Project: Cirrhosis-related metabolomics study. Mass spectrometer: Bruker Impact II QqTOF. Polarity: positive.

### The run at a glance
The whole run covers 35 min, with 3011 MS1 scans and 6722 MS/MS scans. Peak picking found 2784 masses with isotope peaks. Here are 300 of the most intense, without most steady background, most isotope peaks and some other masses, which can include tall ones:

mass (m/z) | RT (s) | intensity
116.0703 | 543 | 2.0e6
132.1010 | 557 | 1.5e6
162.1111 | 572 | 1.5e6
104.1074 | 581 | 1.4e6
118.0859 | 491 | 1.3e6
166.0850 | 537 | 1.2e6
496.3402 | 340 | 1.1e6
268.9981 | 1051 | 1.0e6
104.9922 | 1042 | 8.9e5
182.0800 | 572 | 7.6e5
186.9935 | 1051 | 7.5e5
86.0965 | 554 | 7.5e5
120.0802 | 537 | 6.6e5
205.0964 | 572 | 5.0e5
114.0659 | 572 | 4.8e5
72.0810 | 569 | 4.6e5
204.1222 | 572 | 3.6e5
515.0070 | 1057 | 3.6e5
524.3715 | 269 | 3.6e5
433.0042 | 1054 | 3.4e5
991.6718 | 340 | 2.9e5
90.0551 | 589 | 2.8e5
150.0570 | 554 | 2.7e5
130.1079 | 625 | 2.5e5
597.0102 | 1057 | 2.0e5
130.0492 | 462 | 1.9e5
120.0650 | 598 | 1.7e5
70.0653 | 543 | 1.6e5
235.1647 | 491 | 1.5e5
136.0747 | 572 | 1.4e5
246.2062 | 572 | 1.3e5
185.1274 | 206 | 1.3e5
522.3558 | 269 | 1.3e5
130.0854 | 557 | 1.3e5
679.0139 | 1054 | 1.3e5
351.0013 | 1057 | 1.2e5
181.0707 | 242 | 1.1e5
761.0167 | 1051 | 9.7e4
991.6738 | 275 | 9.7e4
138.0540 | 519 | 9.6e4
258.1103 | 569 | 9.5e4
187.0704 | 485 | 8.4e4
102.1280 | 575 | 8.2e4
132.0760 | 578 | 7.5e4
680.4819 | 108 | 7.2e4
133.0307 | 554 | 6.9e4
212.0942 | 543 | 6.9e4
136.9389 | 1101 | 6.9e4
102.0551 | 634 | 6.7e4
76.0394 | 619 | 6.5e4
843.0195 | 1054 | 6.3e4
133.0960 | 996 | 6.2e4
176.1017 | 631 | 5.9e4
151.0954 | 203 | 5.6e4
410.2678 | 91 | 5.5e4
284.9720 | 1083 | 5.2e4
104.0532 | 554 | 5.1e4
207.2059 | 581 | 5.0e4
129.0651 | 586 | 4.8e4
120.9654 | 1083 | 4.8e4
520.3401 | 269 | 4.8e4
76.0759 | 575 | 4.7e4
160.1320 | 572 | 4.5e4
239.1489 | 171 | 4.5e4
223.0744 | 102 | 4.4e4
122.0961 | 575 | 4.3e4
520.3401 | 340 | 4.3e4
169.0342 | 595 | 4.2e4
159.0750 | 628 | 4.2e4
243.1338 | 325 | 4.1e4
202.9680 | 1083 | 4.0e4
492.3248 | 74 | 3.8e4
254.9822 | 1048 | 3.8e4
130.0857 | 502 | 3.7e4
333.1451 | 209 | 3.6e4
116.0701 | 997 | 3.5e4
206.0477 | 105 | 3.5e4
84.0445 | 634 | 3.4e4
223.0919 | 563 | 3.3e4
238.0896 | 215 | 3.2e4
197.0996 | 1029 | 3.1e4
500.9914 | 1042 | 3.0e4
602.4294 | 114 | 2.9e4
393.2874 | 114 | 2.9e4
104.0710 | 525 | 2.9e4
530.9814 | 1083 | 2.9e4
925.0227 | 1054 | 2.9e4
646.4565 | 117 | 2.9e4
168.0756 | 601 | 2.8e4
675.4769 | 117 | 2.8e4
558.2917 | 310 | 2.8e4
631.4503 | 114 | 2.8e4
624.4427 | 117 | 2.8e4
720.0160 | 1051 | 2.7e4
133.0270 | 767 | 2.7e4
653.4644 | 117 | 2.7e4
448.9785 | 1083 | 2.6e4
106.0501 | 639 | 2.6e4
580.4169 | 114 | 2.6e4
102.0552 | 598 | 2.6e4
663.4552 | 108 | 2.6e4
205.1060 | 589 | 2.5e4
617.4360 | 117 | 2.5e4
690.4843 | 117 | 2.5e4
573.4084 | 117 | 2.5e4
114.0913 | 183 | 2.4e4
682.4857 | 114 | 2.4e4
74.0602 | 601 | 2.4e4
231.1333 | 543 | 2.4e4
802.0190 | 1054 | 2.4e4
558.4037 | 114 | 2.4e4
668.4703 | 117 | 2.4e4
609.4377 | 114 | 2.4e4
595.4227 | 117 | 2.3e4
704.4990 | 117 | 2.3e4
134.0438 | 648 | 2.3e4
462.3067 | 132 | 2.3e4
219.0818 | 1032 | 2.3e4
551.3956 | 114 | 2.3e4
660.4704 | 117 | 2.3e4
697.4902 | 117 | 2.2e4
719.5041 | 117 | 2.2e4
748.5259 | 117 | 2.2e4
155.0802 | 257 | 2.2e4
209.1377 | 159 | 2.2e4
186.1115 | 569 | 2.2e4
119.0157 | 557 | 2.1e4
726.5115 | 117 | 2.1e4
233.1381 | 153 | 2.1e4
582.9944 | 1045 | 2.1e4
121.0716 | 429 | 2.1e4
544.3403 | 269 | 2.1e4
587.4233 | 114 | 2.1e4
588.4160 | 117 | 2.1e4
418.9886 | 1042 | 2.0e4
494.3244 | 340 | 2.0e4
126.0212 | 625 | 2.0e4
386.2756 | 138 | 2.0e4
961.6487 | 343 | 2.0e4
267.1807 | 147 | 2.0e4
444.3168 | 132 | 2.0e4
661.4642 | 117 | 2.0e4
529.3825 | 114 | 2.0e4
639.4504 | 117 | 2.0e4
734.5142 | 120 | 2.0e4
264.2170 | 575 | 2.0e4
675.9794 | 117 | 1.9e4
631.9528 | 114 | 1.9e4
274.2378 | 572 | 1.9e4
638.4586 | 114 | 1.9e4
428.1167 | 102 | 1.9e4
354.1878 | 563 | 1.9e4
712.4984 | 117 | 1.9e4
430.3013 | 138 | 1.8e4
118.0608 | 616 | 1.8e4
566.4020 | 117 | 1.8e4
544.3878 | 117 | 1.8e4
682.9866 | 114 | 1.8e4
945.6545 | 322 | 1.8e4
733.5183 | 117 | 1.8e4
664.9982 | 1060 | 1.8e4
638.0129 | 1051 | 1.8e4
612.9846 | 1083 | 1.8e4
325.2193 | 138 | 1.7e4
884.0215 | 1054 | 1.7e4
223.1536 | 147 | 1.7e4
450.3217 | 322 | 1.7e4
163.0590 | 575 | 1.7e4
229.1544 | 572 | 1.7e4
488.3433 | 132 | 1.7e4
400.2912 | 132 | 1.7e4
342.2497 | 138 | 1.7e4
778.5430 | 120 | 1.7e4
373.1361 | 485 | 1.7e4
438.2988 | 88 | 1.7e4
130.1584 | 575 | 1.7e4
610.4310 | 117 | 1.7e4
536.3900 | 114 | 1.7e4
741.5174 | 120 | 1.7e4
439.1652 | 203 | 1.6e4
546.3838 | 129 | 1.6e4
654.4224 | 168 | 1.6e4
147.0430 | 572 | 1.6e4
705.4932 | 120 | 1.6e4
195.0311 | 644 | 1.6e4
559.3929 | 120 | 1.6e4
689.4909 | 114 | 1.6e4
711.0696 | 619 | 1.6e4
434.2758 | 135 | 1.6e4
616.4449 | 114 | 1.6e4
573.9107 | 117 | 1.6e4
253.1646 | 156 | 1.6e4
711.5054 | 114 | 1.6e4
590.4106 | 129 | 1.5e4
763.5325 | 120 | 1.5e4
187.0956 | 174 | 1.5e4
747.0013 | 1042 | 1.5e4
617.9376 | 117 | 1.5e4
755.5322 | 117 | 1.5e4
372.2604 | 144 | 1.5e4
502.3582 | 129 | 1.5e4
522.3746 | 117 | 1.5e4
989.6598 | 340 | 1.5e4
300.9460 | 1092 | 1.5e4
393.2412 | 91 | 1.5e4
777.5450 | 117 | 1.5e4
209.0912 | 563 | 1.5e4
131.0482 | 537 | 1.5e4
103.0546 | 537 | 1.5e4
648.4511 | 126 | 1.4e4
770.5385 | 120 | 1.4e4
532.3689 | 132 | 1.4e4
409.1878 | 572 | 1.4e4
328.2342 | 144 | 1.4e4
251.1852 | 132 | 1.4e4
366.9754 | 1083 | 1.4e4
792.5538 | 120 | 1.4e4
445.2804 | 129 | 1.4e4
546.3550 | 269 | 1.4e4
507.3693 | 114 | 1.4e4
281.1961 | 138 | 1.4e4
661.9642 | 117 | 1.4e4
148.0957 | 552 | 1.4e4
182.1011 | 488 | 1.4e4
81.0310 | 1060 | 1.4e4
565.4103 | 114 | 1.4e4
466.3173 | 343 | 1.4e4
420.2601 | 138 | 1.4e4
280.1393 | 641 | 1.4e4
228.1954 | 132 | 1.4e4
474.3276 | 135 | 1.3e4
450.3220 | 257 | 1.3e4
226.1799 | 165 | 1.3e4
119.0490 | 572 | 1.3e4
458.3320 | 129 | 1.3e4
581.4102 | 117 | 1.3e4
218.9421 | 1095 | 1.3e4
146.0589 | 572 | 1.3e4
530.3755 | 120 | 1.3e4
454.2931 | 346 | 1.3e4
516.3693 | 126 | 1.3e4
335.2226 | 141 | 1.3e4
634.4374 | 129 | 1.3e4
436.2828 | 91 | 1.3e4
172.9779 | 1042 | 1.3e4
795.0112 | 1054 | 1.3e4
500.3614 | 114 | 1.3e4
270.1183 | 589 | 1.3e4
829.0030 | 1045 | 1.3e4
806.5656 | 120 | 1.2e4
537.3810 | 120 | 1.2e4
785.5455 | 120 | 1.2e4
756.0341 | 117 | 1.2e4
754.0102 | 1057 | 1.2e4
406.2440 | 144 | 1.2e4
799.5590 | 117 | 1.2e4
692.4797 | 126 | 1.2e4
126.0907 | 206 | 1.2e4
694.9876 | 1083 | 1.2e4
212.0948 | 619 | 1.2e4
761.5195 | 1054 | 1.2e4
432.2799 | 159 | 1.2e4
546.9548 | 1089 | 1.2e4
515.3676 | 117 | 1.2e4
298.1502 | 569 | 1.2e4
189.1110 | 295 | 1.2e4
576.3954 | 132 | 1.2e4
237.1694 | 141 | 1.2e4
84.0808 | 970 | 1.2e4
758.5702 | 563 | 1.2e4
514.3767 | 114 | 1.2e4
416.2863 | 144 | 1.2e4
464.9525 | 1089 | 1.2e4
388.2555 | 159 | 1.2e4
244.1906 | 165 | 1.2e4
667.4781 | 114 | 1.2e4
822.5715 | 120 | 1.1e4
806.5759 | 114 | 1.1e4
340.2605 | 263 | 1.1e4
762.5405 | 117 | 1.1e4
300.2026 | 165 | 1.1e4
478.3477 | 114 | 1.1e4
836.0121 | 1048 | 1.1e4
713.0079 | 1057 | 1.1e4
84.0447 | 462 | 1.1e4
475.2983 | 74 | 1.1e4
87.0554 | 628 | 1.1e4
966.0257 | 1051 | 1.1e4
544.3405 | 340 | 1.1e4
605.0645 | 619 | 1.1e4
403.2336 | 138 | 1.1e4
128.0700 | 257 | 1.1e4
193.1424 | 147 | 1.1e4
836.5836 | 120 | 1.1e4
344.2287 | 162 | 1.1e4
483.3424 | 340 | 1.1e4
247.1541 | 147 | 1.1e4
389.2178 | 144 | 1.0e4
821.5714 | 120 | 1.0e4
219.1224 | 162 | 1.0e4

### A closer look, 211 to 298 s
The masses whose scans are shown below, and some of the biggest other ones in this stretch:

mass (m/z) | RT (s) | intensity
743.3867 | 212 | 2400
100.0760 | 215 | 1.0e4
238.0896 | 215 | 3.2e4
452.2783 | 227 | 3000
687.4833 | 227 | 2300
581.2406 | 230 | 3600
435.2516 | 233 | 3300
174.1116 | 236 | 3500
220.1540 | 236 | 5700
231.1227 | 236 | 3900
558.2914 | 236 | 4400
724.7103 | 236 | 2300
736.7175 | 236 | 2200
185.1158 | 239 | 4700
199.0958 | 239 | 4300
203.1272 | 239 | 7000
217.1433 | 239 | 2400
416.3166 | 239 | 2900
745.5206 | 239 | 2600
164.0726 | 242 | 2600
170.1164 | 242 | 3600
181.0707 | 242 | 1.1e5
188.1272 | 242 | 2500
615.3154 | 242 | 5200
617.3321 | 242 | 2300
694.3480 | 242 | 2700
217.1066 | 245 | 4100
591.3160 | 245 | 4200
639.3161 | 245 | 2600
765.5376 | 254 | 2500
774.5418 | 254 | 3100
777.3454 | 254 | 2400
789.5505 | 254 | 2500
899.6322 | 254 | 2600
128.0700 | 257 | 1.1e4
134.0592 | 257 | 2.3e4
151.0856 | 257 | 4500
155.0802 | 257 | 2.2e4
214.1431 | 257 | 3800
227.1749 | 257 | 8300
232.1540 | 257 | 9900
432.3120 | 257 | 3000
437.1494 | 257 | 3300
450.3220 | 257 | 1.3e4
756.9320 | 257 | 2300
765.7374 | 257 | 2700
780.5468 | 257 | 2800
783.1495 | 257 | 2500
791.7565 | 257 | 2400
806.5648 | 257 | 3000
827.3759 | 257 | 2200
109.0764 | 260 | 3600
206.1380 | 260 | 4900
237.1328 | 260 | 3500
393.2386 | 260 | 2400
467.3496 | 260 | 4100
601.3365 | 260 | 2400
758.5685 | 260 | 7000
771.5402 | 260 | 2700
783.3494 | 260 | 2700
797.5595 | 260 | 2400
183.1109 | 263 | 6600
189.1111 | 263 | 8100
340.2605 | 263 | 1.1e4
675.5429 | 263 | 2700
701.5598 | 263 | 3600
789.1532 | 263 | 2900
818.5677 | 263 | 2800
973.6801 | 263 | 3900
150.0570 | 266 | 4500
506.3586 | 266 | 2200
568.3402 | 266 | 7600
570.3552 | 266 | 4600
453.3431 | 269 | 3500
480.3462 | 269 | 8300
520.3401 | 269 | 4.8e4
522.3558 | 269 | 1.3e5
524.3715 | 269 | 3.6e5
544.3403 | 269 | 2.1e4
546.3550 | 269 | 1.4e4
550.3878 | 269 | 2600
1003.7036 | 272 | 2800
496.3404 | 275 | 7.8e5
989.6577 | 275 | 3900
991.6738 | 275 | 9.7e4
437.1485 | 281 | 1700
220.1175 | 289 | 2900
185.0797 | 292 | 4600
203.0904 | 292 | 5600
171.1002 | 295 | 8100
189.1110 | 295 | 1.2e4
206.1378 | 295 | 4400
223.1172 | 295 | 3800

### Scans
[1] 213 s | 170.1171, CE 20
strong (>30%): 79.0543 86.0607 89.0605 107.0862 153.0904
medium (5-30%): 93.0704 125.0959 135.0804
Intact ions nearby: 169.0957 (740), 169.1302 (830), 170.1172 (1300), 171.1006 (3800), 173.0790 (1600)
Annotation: Ion formula C9H16NO2+; adduct and structure open.
Peak formulas, by exact mass: m/z 153.0904 C9H13O2+ (loss of NH3); m/z 135.0804 C9H11O+ (loss of H2O + NH3); m/z 125.0959 C8H13O+ (loss of CH3NO); m/z 107.0862 C8H11+ (loss of CH5NO2); m/z 93.0704 C7H9+ (loss of C2H7NO2); m/z 86.0607 C4H8NO+ (loss of C5H8O); m/z 79.0543 C6H7+ (loss of C3H9NO2)

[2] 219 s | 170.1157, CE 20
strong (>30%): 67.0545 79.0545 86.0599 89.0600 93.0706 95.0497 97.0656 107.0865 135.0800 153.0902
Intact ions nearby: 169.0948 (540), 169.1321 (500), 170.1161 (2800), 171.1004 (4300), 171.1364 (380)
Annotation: Ion formula C9H16NO2+; adduct and structure open.
Peak formulas, by exact mass: m/z 153.0902 C9H13O2+ (loss of NH3); m/z 135.0800 C9H11O+ (loss of H2O + NH3); m/z 107.0865 C8H11+ (loss of CH5NO2); m/z 97.0656 C6H9O+ (loss of C3H7NO); m/z 95.0497 C6H7O+ (loss of C3H9NO); m/z 93.0706 C7H9+ (loss of C2H7NO2); m/z 86.0599 C4H8NO+ (loss of C5H8O); m/z 79.0545 C6H7+ (loss of C3H9NO2); m/z 67.0545 C5H7+ (loss of C4H9NO2)

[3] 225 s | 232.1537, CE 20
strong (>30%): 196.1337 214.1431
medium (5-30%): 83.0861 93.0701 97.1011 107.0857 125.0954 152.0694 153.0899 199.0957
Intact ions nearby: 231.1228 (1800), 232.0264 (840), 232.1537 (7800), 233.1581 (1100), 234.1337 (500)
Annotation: Ion formula C11H22NO4+; adduct and structure open. A better scan would help confirm this.
Peak formulas, by exact mass: m/z 214.1431 C11H20NO3+ (loss of H2O); m/z 196.1337 C11H18NO2+ (loss of 2 H2O); m/z 153.0899 C9H13O2+; m/z 152.0694 C8H10NO2+; m/z 125.0954 C8H13O+ (loss of C3H9NO3); m/z 107.0857 C8H11+; m/z 97.1011 C7H13+ (loss of C4H9NO4); m/z 93.0701 C7H9+; m/z 83.0861 C6H11+ (loss of C5H11NO4)

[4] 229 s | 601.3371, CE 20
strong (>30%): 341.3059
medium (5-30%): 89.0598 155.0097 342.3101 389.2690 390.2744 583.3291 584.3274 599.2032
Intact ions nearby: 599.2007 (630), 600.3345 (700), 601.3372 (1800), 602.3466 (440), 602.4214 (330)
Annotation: Probably LPI 18:0, C27H53O12P, as [M+H]+.
Peak formulas, by exact mass: m/z 583.3291 C27H52O11P+ (loss of H2O); m/z 389.2690 C24H37O4+; m/z 341.3059 C21H41O3+; m/z 155.0097 C3H8O5P+; m/z 89.0598 C4H9O2+

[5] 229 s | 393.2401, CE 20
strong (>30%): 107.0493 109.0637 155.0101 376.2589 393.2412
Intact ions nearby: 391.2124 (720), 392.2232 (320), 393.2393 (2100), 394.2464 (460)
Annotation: [M+H]+ of C19H37O6P; a weak lead is CPA(16:0/0:0), CCCCCCCCCCCCCCCC(=O)OCC1COP(=O)(O)O1 or something close to it.
Peak formulas, by exact mass: m/z 393.2412 C19H38O6P+ precursor; m/z 155.0101 C3H8O5P+; m/z 109.0637 C7H9O+; m/z 107.0493 C7H7O+

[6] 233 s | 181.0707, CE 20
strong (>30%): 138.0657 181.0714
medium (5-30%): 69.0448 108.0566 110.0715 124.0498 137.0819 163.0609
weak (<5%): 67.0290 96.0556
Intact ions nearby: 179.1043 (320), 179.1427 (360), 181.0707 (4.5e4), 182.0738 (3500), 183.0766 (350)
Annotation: [M+H]+ of C7H8N4O2; a weak lead is Theobromine, Cn1cnc2c1c(=O)[nH]c(=O)n2C or something close to it. Likely class: Imidazopyrimidines.
Peak formulas, by exact mass: m/z 181.0714 C7H9N4O2+ precursor; m/z 163.0609 C7H7N4O+ (loss of H2O); m/z 138.0657 C6H8N3O+ (loss of HNCO); m/z 137.0819 C6H9N4+ (loss of CO2); m/z 124.0498 C5H6N3O+ (loss of C2H3NO); m/z 110.0715 C5H8N3+ (loss of C2HNO2); m/z 108.0566 C5H6N3+ (loss of C2H3NO2); m/z 96.0556 C4H6N3+ (loss of C3H3NO2); m/z 69.0448 C3H5N2+ (loss of C4H4N2O2); m/z 67.0290 C3H3N2+ (loss of C4H6N2O2)
Candidates for C7H8N4O2 [M+H]+, with the chance of each: 28% Theobromine, Cn1cnc2c1c(=O)[nH]c(=O)n2C; 13% 3,7-dimethyl-9H-purine-6,8-dione, Cn1cnc(=O)c2c1[nH]c(=O)n2C; 9% 1,6-dimethylimidazo[1,2-a][1,3,5]triazine-2,4-dione, Cc1cnc2n(C)c(=O)[nH]c(=O)n12; 6% 1,7-dimethyl-9H-purine-6,8-dione, Cn1cnc2[nH]c(=O)n(C)c2c1=O; 6% Cn1c(O)nc2c1cnc(=O)n2C (in silico); 38% not listed

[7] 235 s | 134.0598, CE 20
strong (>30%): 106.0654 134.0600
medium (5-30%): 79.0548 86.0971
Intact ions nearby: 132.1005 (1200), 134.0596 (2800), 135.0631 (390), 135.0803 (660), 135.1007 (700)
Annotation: Ion formula C8H8NO+; adduct and structure open.
Peak formulas, by exact mass: m/z 134.0600 C8H8NO+ precursor; m/z 106.0654 C7H8N+ (loss of CO); m/z 79.0548 C6H7+ (loss of C2HNO)
Candidates, with the chance of each: 10% 2-Amino-3-methylbenzoic acid, Cc1cccc(C(=O)O)c1N as [M+H-H2O]+; 5% 2,3-dihydroindol-7-one, O=C1C=CC=C2CCN=C12 as [M+H]+; 5% 2-Oxindole, O=C1Cc2ccccc2N1 as [M+H]+; 5% 2-hydroxycyclohepta-1,3,6-triene-1-carbonitrile, N#CC1=C(O)C=CCC=C1 as [M+H]+; 5% 1,5-dihydrocyclopenta[b]pyridin-4-one, O=c1cc[nH]c2c1CC=C2 as [M+H]+; 70% not listed

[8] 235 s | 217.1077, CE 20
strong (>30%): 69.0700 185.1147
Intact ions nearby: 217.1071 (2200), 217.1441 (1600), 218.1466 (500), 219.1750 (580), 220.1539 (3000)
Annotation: Ion formula C10H17O5+; adduct and structure open. A better scan would help confirm this. Much of the strong signal is not assigned to this ion.

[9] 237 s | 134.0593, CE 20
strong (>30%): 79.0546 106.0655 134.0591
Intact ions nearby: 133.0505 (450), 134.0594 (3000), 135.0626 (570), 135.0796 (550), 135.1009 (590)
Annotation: Ion formula C8H8NO+; adduct and structure open.
Peak formulas, by exact mass: m/z 134.0591 C8H8NO+ precursor; m/z 106.0655 C7H8N+ (loss of CO); m/z 79.0546 C6H7+ (loss of C2HNO)
Candidates, with the chance of each: 27% 2-Amino-3-methylbenzoic acid, Cc1cccc(C(=O)O)c1N as [M+H-H2O]+; 5% 2-Oxindole, O=C1Cc2ccccc2N1 as [M+H]+; 4% Mandelonitrile, N#CC(O)c1ccccc1 as [M+H]+; 3% 2-Amino-4-methylbenzoic acid, Cc1ccc(C(=O)O)c(N)c1 as [M+H-H2O]+; 61% not listed

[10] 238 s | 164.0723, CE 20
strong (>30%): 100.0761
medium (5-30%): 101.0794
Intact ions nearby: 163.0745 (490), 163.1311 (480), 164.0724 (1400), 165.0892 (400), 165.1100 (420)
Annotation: Tentative composition C6H14NO2S+.
Peak formulas, by exact mass: m/z 100.0761 C5H10NO+ (loss of CH4OS)

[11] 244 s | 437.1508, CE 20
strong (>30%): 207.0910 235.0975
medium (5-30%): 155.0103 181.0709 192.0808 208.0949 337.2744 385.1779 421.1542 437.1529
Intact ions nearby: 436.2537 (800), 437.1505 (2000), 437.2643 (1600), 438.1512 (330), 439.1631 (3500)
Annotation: Likely Losartan carboxylic acid, CCCCc1nc(Cl)c(C(=O)O)n1Cc1ccc(-c2ccccc2-c2nn[nH]n2)cc1 (C22H21ClN6O2, [M+H]+).
Peak formulas, by exact mass: m/z 437.1529 C22H22ClN6O2+ precursor; m/z 385.1779 C22H21N6O+ (loss of HClO); m/z 181.0709 C7H9N4O2+; m/z 155.0103 C5H4ClN4+
Candidates for C22H21ClN6O2 [M+H]+, with the chance of each: 71% Losartan carboxylic acid, CCCCc1nc(Cl)c(C(=O)O)n1Cc1ccc(-c2ccccc2-c2nn[nH]n2)cc1; 29% not listed

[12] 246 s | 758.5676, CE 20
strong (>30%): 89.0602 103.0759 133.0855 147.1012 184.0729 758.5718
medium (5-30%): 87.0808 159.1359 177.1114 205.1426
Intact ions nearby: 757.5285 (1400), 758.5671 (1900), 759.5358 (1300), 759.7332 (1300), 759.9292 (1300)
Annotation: Tentative composition C42H81NO8P+. The spectrum may be mixed.
Peak formulas, by exact mass: m/z 758.5718 C42H81NO8P+ precursor; m/z 205.1426 C10H21O4+; m/z 184.0729 C5H15NO4P+; m/z 147.1012 C7H15O3+; m/z 103.0759 C5H11O2+; m/z 87.0808 C5H11O+

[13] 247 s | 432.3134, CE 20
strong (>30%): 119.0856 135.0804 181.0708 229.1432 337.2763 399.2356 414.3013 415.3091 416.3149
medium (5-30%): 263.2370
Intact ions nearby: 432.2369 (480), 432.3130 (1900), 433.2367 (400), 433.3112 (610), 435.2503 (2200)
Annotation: Ion formula C26H42NO4+; adduct and structure open.
Peak formulas, by exact mass: m/z 414.3013 C26H40NO3+ (loss of H2O); m/z 263.2370 C18H31O+ (loss of C8H11NO3); m/z 229.1432 C12H21O4+; m/z 135.0804 C9H11O+; m/z 119.0856 C9H11+
Candidates for C26H41NO4 [M+H]+, with the chance of each: 14% CC(CCC(=O)NCC(=O)O)C1CCC2C3CC=C4CC(O)CCC4(C)C3CCC12C; 86% not listed

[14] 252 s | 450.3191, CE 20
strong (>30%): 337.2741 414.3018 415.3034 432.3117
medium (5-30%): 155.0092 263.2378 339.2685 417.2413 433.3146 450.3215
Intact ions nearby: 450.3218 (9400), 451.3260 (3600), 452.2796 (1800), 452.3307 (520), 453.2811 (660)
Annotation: [M+H]+ of C26H43NO5: Glycoursodeoxycholic acid, CC(CCC(=O)NCC(=O)O)C1CCC2C3C(O)CC4CC(O)CCC4(C)C3CCC12C, or an isomer much like it.
Peak formulas, by exact mass: m/z 450.3215 C26H44NO5+ precursor; m/z 432.3117 C26H42NO4+ (loss of H2O); m/z 414.3018 C26H40NO3+ (loss of 2 H2O); m/z 339.2685 C24H35O+; m/z 337.2741 C21H37O3+ (loss of C5H7NO2); m/z 263.2378 C18H31O+ (loss of C8H13NO4)

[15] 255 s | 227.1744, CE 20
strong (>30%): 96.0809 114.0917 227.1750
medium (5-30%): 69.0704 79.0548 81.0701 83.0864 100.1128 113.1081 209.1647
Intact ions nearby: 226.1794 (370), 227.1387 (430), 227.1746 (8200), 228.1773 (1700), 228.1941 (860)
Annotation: Ion formula C12H23N2O2+; adduct and structure open. Possibly formed in the source.
Peak formulas, by exact mass: m/z 227.1750 C12H23N2O2+ precursor; m/z 209.1647 C12H21N2O+ (loss of H2O); m/z 114.0917 C6H12NO+ (loss of C6H11NO); m/z 113.1081 C6H13N2+ (loss of C6H10O2); m/z 100.1128 C6H14N+ (loss of C6H9NO2); m/z 96.0809 C6H10N+ (loss of C6H13NO2); m/z 83.0864 C6H11+ (loss of C6H12N2O2); m/z 81.0701 C6H9+ (loss of C6H14N2O2); m/z 79.0548 C6H7+ (loss of C6H16N2O2); m/z 69.0704 C5H9+ (loss of C7H14N2O2)

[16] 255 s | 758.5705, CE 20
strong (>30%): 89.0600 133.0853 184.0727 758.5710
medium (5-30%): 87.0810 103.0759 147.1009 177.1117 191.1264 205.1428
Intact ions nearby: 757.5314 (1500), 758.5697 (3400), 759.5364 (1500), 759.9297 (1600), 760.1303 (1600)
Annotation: Tentative composition C42H81NO8P+. The spectrum may be mixed.
Peak formulas, by exact mass: m/z 758.5710 C42H81NO8P+ precursor; m/z 205.1428 C10H21O4+; m/z 191.1264 C9H19O4+; m/z 184.0727 C5H15NO4P+; m/z 147.1009 C7H15O3+; m/z 103.0759 C5H11O2+; m/z 87.0810 C5H11O+

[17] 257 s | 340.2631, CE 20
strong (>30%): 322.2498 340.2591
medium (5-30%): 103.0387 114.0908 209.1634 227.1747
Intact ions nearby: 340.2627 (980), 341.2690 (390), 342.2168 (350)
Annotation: Ion C18H34N3O3+, likely [M+H]+ of C18H33N3O3; structure open.
Peak formulas, by exact mass: m/z 340.2591 C18H34N3O3+ precursor; m/z 322.2498 C18H32N3O2+ (loss of H2O); m/z 227.1747 C12H23N2O2+ (loss of C6H11NO); m/z 209.1634 C12H21N2O+ (loss of C6H13NO2); m/z 114.0908 C6H12NO+; m/z 103.0387 C4H7O3+
Candidates for C18H33N3O3 [M+H]+, with the chance of each: 49% O=C1CCCCCNC(=O)CCCCCNC(=O)CCCCCN1; 5% 1-[4,6-bis(1-hydroxypentyl)-1,3,5-triazin-2-yl]pentan-1-ol, CCCCC(O)c1nc(C(O)CCCC)nc(C(O)CCCC)n1; 46% not listed

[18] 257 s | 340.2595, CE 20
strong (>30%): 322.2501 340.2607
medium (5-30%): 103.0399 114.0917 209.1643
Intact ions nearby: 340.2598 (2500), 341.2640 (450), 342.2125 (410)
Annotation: Ion C18H34N3O3+, likely [M+H]+ of C18H33N3O3; structure open.
Peak formulas, by exact mass: m/z 340.2607 C18H34N3O3+ precursor; m/z 322.2501 C18H32N3O2+ (loss of H2O); m/z 209.1643 C12H21N2O+ (loss of C6H13NO2); m/z 114.0917 C6H12NO+; m/z 103.0399 C4H7O3+
Candidates for C18H33N3O3 [M+H]+, with the chance of each: 49% O=C1CCCCCNC(=O)CCCCCNC(=O)CCCCCN1; 5% 1-[4,6-bis(1-hydroxypentyl)-1,3,5-triazin-2-yl]pentan-1-ol, CCCCC(O)c1nc(C(O)CCCC)nc(C(O)CCCC)n1; 46% not listed

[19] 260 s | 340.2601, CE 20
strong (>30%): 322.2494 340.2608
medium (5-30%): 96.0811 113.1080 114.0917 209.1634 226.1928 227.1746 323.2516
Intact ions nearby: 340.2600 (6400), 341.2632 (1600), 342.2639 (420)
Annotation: Likely O=C1CCCCCNC(=O)CCCCCNC(=O)CCCCCN1 (C18H33N3O3, [M+H]+). Likely class: Lactams.
Peak formulas, by exact mass: m/z 340.2608 C18H34N3O3+ precursor; m/z 322.2494 C18H32N3O2+ (loss of H2O); m/z 227.1746 C12H23N2O2+ (loss of C6H11NO); m/z 226.1928 C12H24N3O+ (loss of C6H10O2); m/z 209.1634 C12H21N2O+ (loss of C6H13NO2); m/z 114.0917 C6H12NO+; m/z 113.1080 C6H13N2+; m/z 96.0811 C6H10N+
Candidates for C18H33N3O3 [M+H]+, with the chance of each: 75% O=C1CCCCCNC(=O)CCCCCNC(=O)CCCCCN1; 25% not listed

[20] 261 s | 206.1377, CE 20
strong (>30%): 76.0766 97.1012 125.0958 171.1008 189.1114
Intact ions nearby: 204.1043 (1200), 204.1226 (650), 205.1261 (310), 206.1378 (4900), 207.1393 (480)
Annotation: Tentative composition C9H20NO4+. This spectrum alone may not be enough to confirm it.
Peak formulas, by exact mass: m/z 189.1114 C9H17O4+ (loss of NH3); m/z 171.1008 C9H15O3+ (loss of H2O + NH3); m/z 125.0958 C8H13O+; m/z 97.1012 C7H13+ (loss of C2H7NO4)

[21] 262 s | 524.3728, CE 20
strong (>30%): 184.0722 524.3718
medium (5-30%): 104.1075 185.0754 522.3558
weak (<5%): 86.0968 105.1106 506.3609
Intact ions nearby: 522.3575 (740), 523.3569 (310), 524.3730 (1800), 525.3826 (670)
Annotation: Ion formula C26H55NO7P+; adduct and structure open. Likely class: Glycerophospholipids. A better scan would help confirm this.
Peak formulas, by exact mass: m/z 524.3718 C26H55NO7P+ precursor; m/z 184.0722 C5H15NO4P+; m/z 104.1075 C5H14NO+

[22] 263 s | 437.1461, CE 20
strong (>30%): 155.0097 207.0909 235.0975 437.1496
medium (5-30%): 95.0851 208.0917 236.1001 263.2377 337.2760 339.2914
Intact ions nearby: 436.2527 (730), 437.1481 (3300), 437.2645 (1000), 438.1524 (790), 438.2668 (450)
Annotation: Likely Losartan carboxylic acid, CCCCc1nc(Cl)c(C(=O)O)n1Cc1ccc(-c2ccccc2-c2nn[nH]n2)cc1 (C22H21ClN6O2, [M+H]+).
Peak formulas, by exact mass: m/z 437.1496 C22H22ClN6O2+ precursor; m/z 95.0851 C7H11+
Candidates for C22H21ClN6O2 [M+H]+, with the chance of each: 73% Losartan carboxylic acid, CCCCc1nc(Cl)c(C(=O)O)n1Cc1ccc(-c2ccccc2-c2nn[nH]n2)cc1; 27% not listed

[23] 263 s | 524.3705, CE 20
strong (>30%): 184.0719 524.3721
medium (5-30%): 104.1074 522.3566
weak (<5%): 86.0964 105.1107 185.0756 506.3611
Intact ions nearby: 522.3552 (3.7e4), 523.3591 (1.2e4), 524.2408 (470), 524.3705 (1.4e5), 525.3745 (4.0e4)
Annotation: Ion formula C26H55NO7P+; adduct and structure open.
Peak formulas, by exact mass: m/z 524.3721 C26H55NO7P+ precursor; m/z 184.0719 C5H15NO4P+; m/z 104.1074 C5H14NO+

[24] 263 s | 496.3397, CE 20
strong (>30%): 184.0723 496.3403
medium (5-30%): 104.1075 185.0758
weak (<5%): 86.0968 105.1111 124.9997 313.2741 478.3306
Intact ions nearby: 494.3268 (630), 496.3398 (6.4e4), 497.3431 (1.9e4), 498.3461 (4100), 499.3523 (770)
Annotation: Ion formula C24H51NO7P+; adduct and structure open. Likely class: Glycerophospholipids.
Peak formulas, by exact mass: m/z 496.3403 C24H51NO7P+ precursor; m/z 184.0723 C5H15NO4P+; m/z 104.1075 C5H14NO+

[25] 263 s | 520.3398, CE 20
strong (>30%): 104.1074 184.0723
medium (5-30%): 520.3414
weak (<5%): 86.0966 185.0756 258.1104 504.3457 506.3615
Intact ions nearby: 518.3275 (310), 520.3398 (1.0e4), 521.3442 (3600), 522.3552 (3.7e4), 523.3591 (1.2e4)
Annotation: Ion C26H51NO7P+, likely [M+H]+ of C26H50NO7P; structure open. Likely class: Glycerophospholipids.
Peak formulas, by exact mass: m/z 520.3414 C26H51NO7P+ precursor; m/z 184.0723 C5H15NO4P+; m/z 104.1074 C5H14NO+

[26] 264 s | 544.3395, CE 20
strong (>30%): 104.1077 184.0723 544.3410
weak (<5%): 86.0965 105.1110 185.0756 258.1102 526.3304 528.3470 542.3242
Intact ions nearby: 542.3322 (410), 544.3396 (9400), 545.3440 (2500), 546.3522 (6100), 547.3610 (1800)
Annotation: Probably LPC 20:4, C28H50NO7P, as [M+H]+.
Peak formulas, by exact mass: m/z 544.3410 C28H51NO7P+ precursor; m/z 526.3304 C28H49NO6P+ (loss of H2O); m/z 184.0723 C5H15NO4P+; m/z 104.1077 C5H14NO+

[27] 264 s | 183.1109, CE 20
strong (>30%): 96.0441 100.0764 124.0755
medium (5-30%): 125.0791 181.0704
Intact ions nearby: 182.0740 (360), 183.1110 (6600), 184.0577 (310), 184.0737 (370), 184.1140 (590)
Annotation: Ion C9H15N2O2+, likely [M+H]+ of C9H14N2O2; structure open.
Peak formulas, by exact mass: m/z 124.0755 C7H10NO+ (loss of C2H5NO); m/z 100.0764 C5H10NO+ (loss of C4H5NO); m/z 96.0441 C5H6NO+ (loss of C4H9NO)
Candidates for C9H14N2O2 [M+H]+, with the chance of each: 7% N-Acetylnorloline, CC(=O)NC1C2CN3CCC(O2)C13; 4% CC(=O)NCCCN1CC=CC1=O (in silico); 89% not listed

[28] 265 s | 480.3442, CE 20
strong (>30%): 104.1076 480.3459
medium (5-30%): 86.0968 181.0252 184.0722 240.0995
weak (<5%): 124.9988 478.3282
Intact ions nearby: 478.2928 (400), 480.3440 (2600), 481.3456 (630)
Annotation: Ion C24H51NO6P+, likely [M+H]+ of C24H50NO6P; structure open. Likely class: Glycerophospholipids.
Peak formulas, by exact mass: m/z 480.3459 C24H51NO6P+ precursor; m/z 184.0722 C5H15NO4P+; m/z 181.0252 C5H10O5P+; m/z 124.9988 C2H6O4P+; m/z 104.1076 C5H14NO+; m/z 86.0968 C5H12N+

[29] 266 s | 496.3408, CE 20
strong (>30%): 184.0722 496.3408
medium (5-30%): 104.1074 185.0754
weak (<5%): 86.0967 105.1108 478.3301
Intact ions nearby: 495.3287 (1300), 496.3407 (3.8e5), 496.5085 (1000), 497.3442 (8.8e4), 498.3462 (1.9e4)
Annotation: Ion formula C24H51NO7P+; adduct and structure open. Likely class: Glycerophospholipids.
Peak formulas, by exact mass: m/z 496.3408 C24H51NO7P+ precursor; m/z 184.0722 C5H15NO4P+; m/z 104.1074 C5H14NO+

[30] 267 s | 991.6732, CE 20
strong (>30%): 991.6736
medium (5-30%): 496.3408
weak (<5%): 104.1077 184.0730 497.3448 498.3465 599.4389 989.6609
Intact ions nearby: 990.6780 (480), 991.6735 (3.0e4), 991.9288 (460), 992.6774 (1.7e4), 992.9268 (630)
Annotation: Tentative composition C48H101N2O14P2+.
Peak formulas, by exact mass: m/z 991.6736 C48H101N2O14P2+ precursor; m/z 184.0730 C5H15NO4P+; m/z 104.1077 C5H14NO+

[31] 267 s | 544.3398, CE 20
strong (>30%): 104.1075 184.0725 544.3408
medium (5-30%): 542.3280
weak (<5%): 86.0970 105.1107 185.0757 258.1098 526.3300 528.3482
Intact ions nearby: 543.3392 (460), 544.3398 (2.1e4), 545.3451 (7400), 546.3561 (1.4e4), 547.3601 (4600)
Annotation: [M+H]+ of LPC 20:4, C28H50NO7P.
Peak formulas, by exact mass: m/z 544.3408 C28H51NO7P+ precursor; m/z 526.3300 C28H49NO6P+ (loss of H2O); m/z 184.0725 C5H15NO4P+; m/z 104.1075 C5H14NO+

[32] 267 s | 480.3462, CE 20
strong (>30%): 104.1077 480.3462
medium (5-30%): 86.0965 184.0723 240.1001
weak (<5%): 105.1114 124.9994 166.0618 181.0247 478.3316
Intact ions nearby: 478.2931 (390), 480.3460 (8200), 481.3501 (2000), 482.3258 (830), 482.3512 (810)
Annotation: Ion C24H51NO6P+, likely [M+H]+ of C24H50NO6P; structure open. Likely class: Glycerophospholipids.
Peak formulas, by exact mass: m/z 480.3462 C24H51NO6P+ precursor; m/z 184.0723 C5H15NO4P+; m/z 181.0247 C5H10O5P+; m/z 166.0618 C5H13NO3P+; m/z 124.9994 C2H6O4P+; m/z 104.1077 C5H14NO+; m/z 86.0965 C5H12N+

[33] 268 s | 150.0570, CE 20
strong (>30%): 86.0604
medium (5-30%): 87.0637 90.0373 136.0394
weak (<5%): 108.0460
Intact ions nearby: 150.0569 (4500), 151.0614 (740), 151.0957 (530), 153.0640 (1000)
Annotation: Ion C5H12NO2S+, likely [M+H]+ of C5H11NO2S; structure open.
Peak formulas, by exact mass: m/z 108.0460 C3H10NOS+ (loss of C2H2O); m/z 90.0373 C3H8NS+ (loss of C2H4O2); m/z 86.0604 C4H8NO+ (loss of CH4OS)

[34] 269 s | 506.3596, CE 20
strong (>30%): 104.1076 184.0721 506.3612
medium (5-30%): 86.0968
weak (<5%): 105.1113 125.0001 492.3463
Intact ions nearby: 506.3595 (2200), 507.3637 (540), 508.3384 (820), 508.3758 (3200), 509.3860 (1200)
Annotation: Elutes with scan 21, and together they fit one molecule, C26H54NO7P, as [M+H]+ there and [M+H-H2O]+ here. Without that clue: [M+H]+ of LPC O-18:2, C26H52NO6P.
Peak formulas, by exact mass: m/z 506.3612 C26H53NO6P+ precursor; m/z 492.3463 C25H51NO6P+ (loss of CH2); m/z 184.0721 C5H15NO4P+; m/z 104.1076 C5H14NO+; m/z 86.0968 C5H12N+

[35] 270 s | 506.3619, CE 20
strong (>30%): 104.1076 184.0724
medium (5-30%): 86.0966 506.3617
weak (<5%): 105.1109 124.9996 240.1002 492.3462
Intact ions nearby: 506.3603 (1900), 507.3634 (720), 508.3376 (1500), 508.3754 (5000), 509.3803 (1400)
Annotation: Elutes with scan 21, and together they fit one molecule, C26H54NO7P, as [M+H]+ there and [M+H-H2O]+ here. From this scan alone: [M+H]+ of LPC O-18:2, C26H52NO6P.
Peak formulas, by exact mass: m/z 506.3617 C26H53NO6P+ precursor; m/z 184.0724 C5H15NO4P+; m/z 104.1076 C5H14NO+; m/z 86.0966 C5H12N+

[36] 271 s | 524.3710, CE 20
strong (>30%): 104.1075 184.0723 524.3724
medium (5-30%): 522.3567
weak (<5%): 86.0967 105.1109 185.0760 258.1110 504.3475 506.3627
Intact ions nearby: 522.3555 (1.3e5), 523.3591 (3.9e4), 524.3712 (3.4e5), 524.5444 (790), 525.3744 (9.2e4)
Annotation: Ion formula C26H55NO7P+; adduct and structure open. Likely class: Glycerophospholipids.
Peak formulas, by exact mass: m/z 524.3724 C26H55NO7P+ precursor; m/z 506.3627 C26H53NO6P+ (loss of H2O); m/z 184.0723 C5H15NO4P+; m/z 104.1075 C5H14NO+

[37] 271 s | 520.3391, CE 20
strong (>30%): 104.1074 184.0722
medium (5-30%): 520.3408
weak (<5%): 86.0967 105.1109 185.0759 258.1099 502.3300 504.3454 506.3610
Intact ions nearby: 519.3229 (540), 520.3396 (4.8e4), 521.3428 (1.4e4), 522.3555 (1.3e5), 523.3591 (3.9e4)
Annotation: Ion C26H51NO7P+, likely [M+H]+ of C26H50NO7P; structure open. Likely class: Glycerophospholipids.
Peak formulas, by exact mass: m/z 520.3408 C26H51NO7P+ precursor; m/z 184.0722 C5H15NO4P+; m/z 104.1074 C5H14NO+

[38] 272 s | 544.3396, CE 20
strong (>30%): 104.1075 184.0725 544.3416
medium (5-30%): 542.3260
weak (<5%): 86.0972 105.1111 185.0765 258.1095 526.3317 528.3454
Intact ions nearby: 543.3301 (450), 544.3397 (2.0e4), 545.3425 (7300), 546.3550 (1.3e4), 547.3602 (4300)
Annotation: Probably LPC 20:4, C28H50NO7P, as [M+H]+.
Peak formulas, by exact mass: m/z 544.3416 C28H51NO7P+ precursor; m/z 526.3317 C28H49NO6P+ (loss of H2O); m/z 184.0725 C5H15NO4P+; m/z 104.1075 C5H14NO+; m/z 86.0972 C5H12N+

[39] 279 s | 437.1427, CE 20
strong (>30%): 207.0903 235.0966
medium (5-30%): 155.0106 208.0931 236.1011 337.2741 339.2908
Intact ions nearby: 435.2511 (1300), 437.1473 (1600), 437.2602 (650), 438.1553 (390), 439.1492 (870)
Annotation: Likely Losartan carboxylic acid, CCCCc1nc(Cl)c(C(=O)O)n1Cc1ccc(-c2ccccc2-c2nn[nH]n2)cc1 (C22H21ClN6O2, [M+H]+).

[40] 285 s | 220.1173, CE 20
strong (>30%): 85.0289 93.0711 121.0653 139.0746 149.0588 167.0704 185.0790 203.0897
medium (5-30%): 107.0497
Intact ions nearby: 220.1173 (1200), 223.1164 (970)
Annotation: Ion C9H18NO5+, likely [M+NH4]+ of C9H14O5; structure open.
Peak formulas, by exact mass: m/z 203.0897 C9H15O5+ (loss of NH3); m/z 185.0790 C9H13O4+ (loss of H2O + NH3); m/z 167.0704 C9H11O3+ (loss of 2 H2O + NH3); m/z 149.0588 C9H9O2+; m/z 139.0746 C8H11O2+; m/z 121.0653 C8H9O+; m/z 107.0497 C7H7O+; m/z 93.0711 C7H9+; m/z 85.0289 C4H5O2+ (loss of C5H13NO3)

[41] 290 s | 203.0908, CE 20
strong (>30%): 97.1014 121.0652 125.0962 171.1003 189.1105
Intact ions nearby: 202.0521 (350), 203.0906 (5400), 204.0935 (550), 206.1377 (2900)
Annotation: Comes out with scan 40, and the two masses fit one molecule, C9H14O5, as [M+NH4]+ there and [M+H]+ here. The ion is then C9H15O5+.
Peak formulas, by exact mass: m/z 125.0962 C8H13O+ (loss of CH2O4); m/z 121.0652 C8H9O+; m/z 97.1014 C7H13+ (loss of C2H2O5)

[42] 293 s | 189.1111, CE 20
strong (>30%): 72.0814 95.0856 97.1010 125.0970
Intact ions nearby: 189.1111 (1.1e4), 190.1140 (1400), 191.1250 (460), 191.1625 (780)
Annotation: Tentative composition C9H17O4+.
Peak formulas, by exact mass: m/z 125.0970 C8H13O+ (loss of CH2O2 + H2O); m/z 97.1010 C7H13+ (loss of C2H4O4); m/z 95.0856 C7H11+ (loss of C2H6O4)

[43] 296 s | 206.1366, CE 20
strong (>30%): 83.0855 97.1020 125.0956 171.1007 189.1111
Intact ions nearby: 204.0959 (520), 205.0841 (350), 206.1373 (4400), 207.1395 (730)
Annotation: Tentatively Azelaic acid, O=C(O)CCCCCCCC(=O)O (C9H16O4, [M+NH4]+). Likely class: Fatty Acyls. A better scan would help confirm this.
Peak formulas, by exact mass: m/z 189.1111 C9H17O4+ (loss of NH3); m/z 171.1007 C9H15O3+ (loss of H2O + NH3); m/z 125.0956 C8H13O+; m/z 97.1020 C7H13+ (loss of C2H7NO4); m/z 83.0855 C6H11+ (loss of C3H9NO4)
Candidates for C9H16O4 [M+NH4]+, with the chance of each: 62% Azelaic acid, O=C(O)CCCCCCCC(=O)O; 5% Nonate, CCCCCC(CC(=O)O)C(=O)O; 33% not listed

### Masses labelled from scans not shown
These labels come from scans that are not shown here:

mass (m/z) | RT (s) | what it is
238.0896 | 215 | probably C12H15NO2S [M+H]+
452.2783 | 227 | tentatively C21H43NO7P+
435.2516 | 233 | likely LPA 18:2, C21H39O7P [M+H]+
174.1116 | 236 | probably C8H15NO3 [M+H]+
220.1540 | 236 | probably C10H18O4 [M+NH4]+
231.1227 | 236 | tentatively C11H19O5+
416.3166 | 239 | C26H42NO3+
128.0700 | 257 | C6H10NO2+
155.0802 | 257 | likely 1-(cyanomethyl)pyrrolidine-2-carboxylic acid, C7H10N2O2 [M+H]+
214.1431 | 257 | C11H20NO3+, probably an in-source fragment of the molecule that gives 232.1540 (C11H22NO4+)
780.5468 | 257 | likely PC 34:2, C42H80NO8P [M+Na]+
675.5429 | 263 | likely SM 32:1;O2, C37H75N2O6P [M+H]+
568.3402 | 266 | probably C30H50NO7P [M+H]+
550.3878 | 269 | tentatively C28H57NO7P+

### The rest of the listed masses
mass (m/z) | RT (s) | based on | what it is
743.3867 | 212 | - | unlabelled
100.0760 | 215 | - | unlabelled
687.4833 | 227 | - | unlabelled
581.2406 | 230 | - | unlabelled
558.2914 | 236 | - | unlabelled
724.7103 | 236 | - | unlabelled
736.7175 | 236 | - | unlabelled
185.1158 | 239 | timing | probably [M+H-H2O]+ of the molecule that gives 220.1540 (C10H18O4)
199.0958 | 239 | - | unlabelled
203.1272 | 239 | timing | probably [M+H]+ of the molecule that gives 220.1540 (C10H18O4)
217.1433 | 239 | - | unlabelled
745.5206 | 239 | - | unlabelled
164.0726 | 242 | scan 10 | tentatively C6H14NO2S+
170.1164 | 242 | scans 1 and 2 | C9H16NO2+
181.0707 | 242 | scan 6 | tentatively Theobromine or an isomer, C7H8N4O2 [M+H]+
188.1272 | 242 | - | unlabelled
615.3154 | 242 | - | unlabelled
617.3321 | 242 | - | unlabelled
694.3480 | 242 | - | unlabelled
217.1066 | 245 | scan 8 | probably C10H17O5+ (the spectrum may be mixed)
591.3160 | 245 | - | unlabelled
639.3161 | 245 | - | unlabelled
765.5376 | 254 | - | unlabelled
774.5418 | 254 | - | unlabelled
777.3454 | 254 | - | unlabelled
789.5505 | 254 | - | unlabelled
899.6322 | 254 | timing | probably [2M+H]+ of the molecule that gives 450.3220 (Glycoursodeoxycholic acid or an isomer)
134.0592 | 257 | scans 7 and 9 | C8H8NO+
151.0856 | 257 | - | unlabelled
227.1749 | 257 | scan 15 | C12H23N2O2+
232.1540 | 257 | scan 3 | probably C11H22NO4+
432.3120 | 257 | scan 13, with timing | probably [M+H-H2O]+ of the molecule that gives 450.3220 (Glycoursodeoxycholic acid or an isomer)
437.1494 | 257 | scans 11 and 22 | likely Losartan carboxylic acid, C22H21ClN6O2 [M+H]+
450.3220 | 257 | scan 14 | Glycoursodeoxycholic acid or an isomer, C26H43NO5 [M+H]+
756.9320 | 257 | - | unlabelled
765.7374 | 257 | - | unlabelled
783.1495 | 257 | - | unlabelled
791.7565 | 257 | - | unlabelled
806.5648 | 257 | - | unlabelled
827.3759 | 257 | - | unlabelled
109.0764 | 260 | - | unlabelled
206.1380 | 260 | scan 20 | tentatively C9H20NO4+
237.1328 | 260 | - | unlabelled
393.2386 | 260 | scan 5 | tentatively CPA(16:0/0:0) or an isomer, C19H37O6P [M+H]+
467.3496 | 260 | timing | probably [M+NH4]+ of the molecule that gives 450.3220 (Glycoursodeoxycholic acid or an isomer)
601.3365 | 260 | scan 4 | likely LPI 18:0, C27H53O12P [M+H]+
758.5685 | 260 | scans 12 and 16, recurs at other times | tentatively C42H81NO8P+ (the spectrum may be mixed) (perhaps background, or a peak's tail)
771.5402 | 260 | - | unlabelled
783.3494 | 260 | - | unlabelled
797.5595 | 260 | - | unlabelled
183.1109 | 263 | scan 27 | probably C9H14N2O2 [M+H]+
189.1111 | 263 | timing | probably an in-source fragment of the molecule that gives 206.1380 (tentatively C9H20NO4+)
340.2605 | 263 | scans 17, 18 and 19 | likely O=C1CCCCCNC(=O)CCCCCNC(=O)CCCCCN1, C18H33N3O3 [M+H]+, usually a lab contaminant
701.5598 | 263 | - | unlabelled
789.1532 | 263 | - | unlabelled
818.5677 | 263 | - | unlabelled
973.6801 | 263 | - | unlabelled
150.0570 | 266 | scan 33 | probably C5H11NO2S [M+H]+
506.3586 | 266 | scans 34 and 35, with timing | LPC O-18:2, C26H52NO6P [M+H]+, though it may just be [M+H-H2O]+ of the molecule that gives 524.3715 (C26H54NO7P)
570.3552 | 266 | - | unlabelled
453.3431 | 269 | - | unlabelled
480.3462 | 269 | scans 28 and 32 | probably C24H50NO6P [M+H]+
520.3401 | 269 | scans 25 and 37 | probably C26H50NO7P [M+H]+
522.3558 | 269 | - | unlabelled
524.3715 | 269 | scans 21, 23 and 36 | probably C26H55NO7P+, which with 546.3550 fits [M+H]+ of C26H54NO7P
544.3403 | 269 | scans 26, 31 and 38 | likely LPC 20:4, C28H50NO7P [M+H]+
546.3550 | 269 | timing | probably [M+Na]+ of the molecule that gives 524.3715 (C26H54NO7P)
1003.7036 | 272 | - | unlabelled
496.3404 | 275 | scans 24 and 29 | C24H51NO7P+
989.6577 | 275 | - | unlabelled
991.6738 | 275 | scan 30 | tentatively C48H101N2O14P2+
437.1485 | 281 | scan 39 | likely Losartan carboxylic acid, C22H21ClN6O2 [M+H]+
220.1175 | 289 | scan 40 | probably C9H14O5 [M+NH4]+
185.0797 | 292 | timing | probably [M+H-H2O]+ of the molecule that gives 220.1175 (C9H14O5)
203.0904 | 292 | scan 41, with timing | probably [M+H]+ of the molecule that gives 220.1175 (C9H14O5)
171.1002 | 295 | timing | probably [M+H-H2O]+ of the molecule that gives 206.1378 (tentatively Azelaic acid)
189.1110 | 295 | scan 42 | tentatively C9H17O4+
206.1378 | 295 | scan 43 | tentatively Azelaic acid, C9H16O4 [M+NH4]+
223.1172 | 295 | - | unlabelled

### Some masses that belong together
- At 236 s, 3 masses probably come from one molecule, C10H18O4: 220.1540 [M+NH4]+, 203.1272 [M+H]+ and 185.1158 [M+H-H2O]+.
- At 257 s, 4 masses probably come from one molecule, Glycoursodeoxycholic acid or an isomer (C26H43NO5): 450.3220 [M+H]+, 467.3496 [M+NH4]+, 432.3120 [M+H-H2O]+ and 899.6322 [2M+H]+.
- At 269 s, 2 masses probably come from one molecule, C26H54NO7P: 524.3715 [M+H]+ and 546.3550 [M+Na]+.
- At 289 s, 3 masses probably come from one molecule, C9H14O5: 220.1175 [M+NH4]+, 203.0904 [M+H]+ and 185.0797 [M+H-H2O]+.
- At 295 s, 2 masses probably come from one molecule, tentatively Azelaic acid (C9H16O4): 206.1378 [M+NH4]+ and 171.1002 [M+H-H2O]+.